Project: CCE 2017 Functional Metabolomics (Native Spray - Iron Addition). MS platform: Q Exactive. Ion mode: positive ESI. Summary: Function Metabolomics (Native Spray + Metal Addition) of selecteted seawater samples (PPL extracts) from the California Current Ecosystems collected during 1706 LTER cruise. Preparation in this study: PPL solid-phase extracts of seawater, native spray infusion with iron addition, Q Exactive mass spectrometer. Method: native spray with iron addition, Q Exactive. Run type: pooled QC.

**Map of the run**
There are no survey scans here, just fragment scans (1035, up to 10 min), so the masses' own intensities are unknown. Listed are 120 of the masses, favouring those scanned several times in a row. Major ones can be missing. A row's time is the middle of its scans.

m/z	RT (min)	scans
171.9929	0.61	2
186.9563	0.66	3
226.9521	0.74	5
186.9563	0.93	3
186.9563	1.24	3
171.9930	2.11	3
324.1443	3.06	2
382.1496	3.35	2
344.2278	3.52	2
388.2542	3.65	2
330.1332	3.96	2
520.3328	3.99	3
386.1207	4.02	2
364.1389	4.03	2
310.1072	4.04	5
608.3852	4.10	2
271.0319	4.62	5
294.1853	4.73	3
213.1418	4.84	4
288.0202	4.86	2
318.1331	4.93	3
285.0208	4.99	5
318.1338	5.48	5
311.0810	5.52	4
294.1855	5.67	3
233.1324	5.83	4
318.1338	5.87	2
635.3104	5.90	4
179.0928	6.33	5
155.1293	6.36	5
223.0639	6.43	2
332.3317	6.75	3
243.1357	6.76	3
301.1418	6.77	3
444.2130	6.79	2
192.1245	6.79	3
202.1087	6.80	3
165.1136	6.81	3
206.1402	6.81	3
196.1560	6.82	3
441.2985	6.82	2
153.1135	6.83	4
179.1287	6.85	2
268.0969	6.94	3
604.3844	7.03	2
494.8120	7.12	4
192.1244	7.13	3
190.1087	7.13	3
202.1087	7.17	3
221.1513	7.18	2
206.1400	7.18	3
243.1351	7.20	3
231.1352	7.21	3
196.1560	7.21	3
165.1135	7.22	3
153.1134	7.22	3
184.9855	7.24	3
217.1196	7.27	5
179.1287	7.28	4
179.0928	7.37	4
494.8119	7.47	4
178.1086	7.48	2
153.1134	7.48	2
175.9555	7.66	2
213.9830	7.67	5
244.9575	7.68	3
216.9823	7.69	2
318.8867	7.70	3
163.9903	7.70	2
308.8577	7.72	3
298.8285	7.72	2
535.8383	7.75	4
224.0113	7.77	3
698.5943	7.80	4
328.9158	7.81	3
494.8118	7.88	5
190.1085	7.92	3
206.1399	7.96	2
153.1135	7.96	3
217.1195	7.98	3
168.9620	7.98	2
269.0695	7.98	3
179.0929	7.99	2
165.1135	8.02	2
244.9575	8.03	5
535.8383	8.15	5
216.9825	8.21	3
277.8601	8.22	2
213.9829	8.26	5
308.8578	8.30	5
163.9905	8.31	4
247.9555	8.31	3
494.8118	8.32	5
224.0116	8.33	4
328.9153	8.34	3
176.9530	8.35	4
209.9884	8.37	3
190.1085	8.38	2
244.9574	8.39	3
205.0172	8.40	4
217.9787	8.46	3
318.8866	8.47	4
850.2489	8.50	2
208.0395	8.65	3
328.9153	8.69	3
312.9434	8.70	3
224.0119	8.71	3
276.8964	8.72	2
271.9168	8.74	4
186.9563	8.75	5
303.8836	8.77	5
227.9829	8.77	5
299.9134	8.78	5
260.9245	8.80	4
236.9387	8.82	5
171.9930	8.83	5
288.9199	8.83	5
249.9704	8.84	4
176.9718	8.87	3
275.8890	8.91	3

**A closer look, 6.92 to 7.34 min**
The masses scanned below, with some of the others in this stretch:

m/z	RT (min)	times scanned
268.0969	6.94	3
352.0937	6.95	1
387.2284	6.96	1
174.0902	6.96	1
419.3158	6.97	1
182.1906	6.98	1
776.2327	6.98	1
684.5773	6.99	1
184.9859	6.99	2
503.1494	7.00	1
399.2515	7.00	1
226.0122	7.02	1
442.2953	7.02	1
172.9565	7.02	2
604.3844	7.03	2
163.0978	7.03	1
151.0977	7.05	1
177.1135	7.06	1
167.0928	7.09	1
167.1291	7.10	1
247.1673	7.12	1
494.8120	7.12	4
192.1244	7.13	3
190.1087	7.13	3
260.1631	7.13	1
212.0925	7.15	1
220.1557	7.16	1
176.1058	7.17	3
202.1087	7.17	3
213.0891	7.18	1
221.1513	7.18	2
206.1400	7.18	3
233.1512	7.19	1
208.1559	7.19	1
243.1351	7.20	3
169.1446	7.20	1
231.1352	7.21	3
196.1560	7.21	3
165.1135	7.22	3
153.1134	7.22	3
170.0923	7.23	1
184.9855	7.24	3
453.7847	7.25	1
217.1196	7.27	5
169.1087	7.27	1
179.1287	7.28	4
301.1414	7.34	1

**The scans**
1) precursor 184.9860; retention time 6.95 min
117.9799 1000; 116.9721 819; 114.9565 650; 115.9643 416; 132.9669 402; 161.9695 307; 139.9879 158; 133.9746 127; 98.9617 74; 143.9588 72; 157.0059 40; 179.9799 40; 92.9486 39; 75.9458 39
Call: Likely inorganic or metal-containing ion.

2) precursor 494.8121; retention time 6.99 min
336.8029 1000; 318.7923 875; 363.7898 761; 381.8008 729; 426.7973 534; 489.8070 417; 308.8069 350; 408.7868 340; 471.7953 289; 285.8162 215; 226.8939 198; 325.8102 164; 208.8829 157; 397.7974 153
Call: Likely inorganic or metal-containing ion.

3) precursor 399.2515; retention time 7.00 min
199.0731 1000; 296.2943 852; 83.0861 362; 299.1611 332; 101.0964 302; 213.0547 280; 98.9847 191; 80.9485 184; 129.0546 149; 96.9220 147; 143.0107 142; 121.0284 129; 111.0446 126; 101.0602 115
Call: Likely Tri(butoxyethyl)phosphate, CCCCOCCOP(=O)(OCCOCCCC)OCCOCCCC (C18H39O7P, [M+H]+).
Structure candidates for C18H39O7P [M+H]+, most likely first: 87% Tri(butoxyethyl)phosphate, CCCCOCCOP(=O)(OCCOCCCC)OCCOCCCC; 13% not listed

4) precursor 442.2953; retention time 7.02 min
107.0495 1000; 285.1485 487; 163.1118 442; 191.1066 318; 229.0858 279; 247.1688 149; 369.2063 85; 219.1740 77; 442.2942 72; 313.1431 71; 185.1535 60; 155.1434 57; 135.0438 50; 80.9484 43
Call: Composition C27H40NO4+; not identified further. Class: Benzene and substituted derivatives.

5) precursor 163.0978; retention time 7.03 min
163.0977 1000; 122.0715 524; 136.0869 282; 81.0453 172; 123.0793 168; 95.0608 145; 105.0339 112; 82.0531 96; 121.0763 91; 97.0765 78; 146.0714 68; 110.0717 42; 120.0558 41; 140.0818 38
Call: Composition C8H11N4+; not identified further.

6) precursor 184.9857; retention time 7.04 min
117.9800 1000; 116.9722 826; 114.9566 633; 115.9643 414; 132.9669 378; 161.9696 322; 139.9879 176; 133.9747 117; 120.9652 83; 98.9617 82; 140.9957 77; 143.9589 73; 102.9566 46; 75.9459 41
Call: Likely inorganic or metal-containing ion.

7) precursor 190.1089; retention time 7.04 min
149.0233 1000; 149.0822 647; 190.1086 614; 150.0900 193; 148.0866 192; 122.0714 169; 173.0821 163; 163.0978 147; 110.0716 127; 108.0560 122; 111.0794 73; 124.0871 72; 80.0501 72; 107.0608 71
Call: Composition C9H12N5+; not identified further.

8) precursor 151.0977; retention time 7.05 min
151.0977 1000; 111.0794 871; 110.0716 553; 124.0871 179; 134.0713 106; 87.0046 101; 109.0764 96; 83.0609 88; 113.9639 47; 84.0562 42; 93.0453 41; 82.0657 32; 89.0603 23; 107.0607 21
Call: Composition C7H11N4+; not identified further.

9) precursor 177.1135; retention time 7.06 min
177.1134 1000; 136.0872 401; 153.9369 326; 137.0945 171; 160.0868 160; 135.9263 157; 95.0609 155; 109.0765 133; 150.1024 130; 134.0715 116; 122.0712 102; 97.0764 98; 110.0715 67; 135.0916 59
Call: Composition C9H13N4+; not identified further.

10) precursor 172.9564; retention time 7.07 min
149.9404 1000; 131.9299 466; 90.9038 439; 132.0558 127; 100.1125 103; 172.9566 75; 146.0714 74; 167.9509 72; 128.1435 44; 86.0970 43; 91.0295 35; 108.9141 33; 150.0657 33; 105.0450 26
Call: Likely inorganic or metal-containing ion.

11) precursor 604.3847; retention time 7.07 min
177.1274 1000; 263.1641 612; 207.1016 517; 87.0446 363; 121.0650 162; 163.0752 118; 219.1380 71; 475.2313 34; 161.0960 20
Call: Likely Cc1cc(CCC(=O)OCCOCCOCCOC(=O)CCc2cc(C)c(O)c(C(C)(C)C)c2)cc(C(C)(C)C)c1O (C34H50O8, [M+NH4]+).
Structure candidates for C34H50O8 [M+NH4]+, most likely first: 85% Cc1cc(CCC(=O)OCCOCCOCCOC(=O)CCc2cc(C)c(O)c(C(C)(C)C)c2)cc(C(C)(C)C)c1O; 15% not listed

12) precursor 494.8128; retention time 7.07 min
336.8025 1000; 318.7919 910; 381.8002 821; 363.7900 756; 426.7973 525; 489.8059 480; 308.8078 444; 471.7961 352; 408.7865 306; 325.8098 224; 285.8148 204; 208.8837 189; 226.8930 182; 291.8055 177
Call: Likely inorganic or metal-containing ion.

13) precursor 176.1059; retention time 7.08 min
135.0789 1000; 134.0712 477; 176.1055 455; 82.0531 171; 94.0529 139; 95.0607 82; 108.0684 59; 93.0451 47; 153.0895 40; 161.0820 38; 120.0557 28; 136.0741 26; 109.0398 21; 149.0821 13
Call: Small ions: 134.0712 C7H8N3+.

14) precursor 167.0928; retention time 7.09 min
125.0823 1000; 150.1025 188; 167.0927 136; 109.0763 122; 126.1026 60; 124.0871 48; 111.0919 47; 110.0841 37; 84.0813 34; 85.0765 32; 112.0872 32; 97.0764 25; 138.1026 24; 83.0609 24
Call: Likely formula C7H10N4O ([M+H]+, ion C7H11N4O+). Class: Organonitrogen compounds.
Structure candidates for C7H10N4O [M+H]+, most likely first: 6% CC(=O)Nc1nc(C)nc(C)n1 (in silico); 5% CC(=O)Nc1nnc(C)c(C)n1 (in silico); 4% N-[6-(methylamino)pyrimidin-4-yl]acetamide, CNc1cc(NC(C)=O)ncn1; 85% not listed

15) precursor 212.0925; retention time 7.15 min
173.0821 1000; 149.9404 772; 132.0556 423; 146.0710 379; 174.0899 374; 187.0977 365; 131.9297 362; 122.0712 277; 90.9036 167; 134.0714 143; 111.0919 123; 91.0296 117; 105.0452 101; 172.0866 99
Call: Small ions: 173.0821 C9H9N4+, 134.0714 C7H8N3+, 132.0556 C7H6N3+, 122.0712 C6H8N3+, 91.0296 C5H3N2+.

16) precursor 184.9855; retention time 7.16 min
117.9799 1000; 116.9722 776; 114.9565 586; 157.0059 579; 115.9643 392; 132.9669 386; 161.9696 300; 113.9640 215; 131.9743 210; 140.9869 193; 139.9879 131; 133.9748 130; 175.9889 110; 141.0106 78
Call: Likely inorganic or metal-containing ion.

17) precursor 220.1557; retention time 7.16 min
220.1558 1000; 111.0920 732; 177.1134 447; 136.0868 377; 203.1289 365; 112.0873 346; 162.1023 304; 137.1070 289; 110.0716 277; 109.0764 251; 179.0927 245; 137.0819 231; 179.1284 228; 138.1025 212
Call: Precursor ion composition C11H18N5+; no structure assigned.

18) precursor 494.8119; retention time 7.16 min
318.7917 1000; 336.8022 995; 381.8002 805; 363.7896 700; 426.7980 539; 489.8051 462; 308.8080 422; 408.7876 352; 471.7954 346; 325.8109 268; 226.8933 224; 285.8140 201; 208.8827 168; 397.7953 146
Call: Likely inorganic or metal-containing ion.

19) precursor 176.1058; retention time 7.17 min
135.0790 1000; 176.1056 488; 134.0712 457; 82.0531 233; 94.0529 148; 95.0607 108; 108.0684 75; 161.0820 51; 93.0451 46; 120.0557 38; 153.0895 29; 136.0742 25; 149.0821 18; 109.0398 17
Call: Small ions: 161.0820 C8H9N4+, 134.0712 C7H8N3+.

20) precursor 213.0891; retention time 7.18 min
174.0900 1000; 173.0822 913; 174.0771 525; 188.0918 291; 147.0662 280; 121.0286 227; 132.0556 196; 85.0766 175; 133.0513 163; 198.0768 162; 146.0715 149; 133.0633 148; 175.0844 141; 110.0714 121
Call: Small ions: 146.0715 C8H8N3+, 133.0513 C6H5N4+, 132.0556 C7H6N3+, 110.0714 C5H8N3+, 85.0766 C4H9N2+.

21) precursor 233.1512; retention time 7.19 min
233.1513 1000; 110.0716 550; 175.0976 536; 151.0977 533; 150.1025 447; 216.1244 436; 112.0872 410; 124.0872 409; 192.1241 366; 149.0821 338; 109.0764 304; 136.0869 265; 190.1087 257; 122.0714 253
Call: Composition C11H17N6+; not identified further. This ion alone may not settle the call.

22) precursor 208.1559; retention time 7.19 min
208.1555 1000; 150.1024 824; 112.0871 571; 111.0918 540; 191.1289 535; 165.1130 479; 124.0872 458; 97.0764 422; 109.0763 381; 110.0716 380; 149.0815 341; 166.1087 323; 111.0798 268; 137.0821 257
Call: Composition C10H18N5+; not identified further.

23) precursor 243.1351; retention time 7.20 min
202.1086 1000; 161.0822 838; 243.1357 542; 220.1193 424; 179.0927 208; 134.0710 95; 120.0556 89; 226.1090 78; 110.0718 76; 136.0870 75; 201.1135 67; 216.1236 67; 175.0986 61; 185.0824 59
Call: Composition C12H15N6+; not identified further. This ion alone may not settle the call.

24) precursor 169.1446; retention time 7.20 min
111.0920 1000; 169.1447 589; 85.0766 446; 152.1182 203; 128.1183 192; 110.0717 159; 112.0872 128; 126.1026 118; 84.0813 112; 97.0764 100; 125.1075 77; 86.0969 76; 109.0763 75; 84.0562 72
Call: Composition C8H17N4+; not identified further.

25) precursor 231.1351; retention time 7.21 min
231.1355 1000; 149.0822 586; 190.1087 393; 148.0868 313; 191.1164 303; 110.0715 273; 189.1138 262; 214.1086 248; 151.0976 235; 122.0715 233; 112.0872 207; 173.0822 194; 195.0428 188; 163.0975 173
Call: Composition C11H15N6+; not identified further. This ion alone may not settle the call.

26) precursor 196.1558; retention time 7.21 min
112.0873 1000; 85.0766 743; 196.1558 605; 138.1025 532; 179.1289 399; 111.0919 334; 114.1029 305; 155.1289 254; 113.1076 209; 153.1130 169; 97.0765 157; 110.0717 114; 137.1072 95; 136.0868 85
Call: Composition C9H18N5+; not identified further.

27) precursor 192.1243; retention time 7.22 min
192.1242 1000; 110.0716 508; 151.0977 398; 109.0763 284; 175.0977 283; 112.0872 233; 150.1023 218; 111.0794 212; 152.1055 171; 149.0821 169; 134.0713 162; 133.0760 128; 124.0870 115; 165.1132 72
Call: Composition C9H14N5+; not identified further.

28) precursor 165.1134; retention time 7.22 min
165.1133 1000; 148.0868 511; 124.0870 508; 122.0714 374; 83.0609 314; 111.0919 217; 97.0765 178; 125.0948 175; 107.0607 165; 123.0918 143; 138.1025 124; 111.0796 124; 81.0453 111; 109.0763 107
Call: Composition C8H13N4+; not identified further.

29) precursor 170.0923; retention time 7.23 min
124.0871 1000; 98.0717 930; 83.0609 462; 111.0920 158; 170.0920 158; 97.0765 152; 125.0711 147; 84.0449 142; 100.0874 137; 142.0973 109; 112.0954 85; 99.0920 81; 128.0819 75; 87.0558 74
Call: Tentative composition C7H12N3O2+. The call may need more than this one scan.

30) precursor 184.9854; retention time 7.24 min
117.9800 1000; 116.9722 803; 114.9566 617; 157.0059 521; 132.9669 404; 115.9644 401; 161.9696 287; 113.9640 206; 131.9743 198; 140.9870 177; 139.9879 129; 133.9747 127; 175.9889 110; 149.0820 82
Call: Likely inorganic or metal-containing ion.

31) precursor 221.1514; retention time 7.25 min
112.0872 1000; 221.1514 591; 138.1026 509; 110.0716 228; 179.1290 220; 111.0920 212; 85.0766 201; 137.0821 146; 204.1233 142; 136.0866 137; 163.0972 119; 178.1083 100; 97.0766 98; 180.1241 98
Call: Tentative composition C10H17N6+. The call may need more than this one scan.

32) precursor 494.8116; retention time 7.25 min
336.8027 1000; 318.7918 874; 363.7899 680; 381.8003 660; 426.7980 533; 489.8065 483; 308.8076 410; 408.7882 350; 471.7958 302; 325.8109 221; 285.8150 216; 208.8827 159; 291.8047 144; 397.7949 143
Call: Likely inorganic or metal-containing ion.

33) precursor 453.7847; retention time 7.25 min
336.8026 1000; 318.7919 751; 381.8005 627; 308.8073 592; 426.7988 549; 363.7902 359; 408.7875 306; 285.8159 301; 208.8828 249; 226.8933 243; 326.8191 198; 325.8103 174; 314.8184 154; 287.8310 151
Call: Likely inorganic or metal-containing ion.

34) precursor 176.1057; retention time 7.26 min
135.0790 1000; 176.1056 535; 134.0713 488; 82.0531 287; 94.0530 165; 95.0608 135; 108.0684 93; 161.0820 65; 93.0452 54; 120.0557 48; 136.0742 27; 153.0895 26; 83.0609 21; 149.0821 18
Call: Small ions: 161.0820 C8H9N4+, 134.0713 C7H8N3+.

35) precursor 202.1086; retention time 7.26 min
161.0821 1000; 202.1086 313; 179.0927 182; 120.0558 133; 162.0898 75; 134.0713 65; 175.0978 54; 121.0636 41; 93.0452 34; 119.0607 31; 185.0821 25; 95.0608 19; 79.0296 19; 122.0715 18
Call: Composition C10H12N5+; not identified further.

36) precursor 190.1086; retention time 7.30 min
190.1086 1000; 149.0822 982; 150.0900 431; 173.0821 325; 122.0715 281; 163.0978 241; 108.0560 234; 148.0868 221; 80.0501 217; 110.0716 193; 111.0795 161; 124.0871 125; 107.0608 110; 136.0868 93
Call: Composition C9H12N5+; not identified further.

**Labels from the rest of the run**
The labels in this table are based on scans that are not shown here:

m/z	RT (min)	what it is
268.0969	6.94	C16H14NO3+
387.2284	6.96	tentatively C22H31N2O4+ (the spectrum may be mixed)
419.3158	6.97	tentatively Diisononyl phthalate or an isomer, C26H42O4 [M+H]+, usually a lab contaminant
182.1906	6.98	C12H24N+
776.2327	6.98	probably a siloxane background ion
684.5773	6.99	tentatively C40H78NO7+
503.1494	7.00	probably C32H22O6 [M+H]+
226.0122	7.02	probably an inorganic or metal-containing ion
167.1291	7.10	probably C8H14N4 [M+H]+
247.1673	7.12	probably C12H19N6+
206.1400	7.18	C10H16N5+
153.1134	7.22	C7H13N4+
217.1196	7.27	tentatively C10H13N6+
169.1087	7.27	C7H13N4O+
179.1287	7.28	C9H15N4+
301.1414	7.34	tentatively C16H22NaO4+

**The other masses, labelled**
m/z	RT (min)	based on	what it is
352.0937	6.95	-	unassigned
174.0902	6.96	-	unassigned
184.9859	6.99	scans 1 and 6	probably an inorganic or metal-containing ion
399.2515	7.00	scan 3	likely Tri(butoxyethyl)phosphate, C18H39O7P [M+H]+, usually a lab contaminant
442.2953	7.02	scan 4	C27H40NO4+
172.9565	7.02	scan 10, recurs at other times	probably an inorganic or metal-containing ion (perhaps background, or a peak's tail)
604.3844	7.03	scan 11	likely Cc1cc(CCC(=O)OCCOCCOCCOC(=O)CCc2cc(C)c(O)c(C(C)(C)C)c2)cc(C(C)(C)C)c1O, C34H50O8 [M+NH4]+, usually a lab contaminant
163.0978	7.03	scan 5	C8H11N4+
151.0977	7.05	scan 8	C7H11N4+
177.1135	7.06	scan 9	C9H13N4+
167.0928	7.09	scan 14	probably C7H10N4O [M+H]+
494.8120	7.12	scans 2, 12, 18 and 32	probably an inorganic or metal-containing ion
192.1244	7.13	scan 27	C9H14N5+
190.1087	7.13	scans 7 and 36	C9H12N5+
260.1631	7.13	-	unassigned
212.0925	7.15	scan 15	unassigned
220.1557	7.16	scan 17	C11H18N5+
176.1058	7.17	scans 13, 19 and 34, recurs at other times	unassigned (perhaps background, or a peak's tail)
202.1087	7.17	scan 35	C10H12N5+
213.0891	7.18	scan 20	unassigned
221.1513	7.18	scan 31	tentatively C10H17N6+
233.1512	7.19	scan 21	probably C11H17N6+
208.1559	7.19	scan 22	C10H18N5+
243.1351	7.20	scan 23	probably C12H15N6+
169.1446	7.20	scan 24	C8H17N4+
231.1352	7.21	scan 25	probably C11H15N6+
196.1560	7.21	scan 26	C9H18N5+
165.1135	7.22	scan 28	C8H13N4+
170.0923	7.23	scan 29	tentatively C7H12N3O2+
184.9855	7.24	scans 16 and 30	probably an inorganic or metal-containing ion
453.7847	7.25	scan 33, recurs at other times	probably an inorganic or metal-containing ion (perhaps background, or a peak's tail)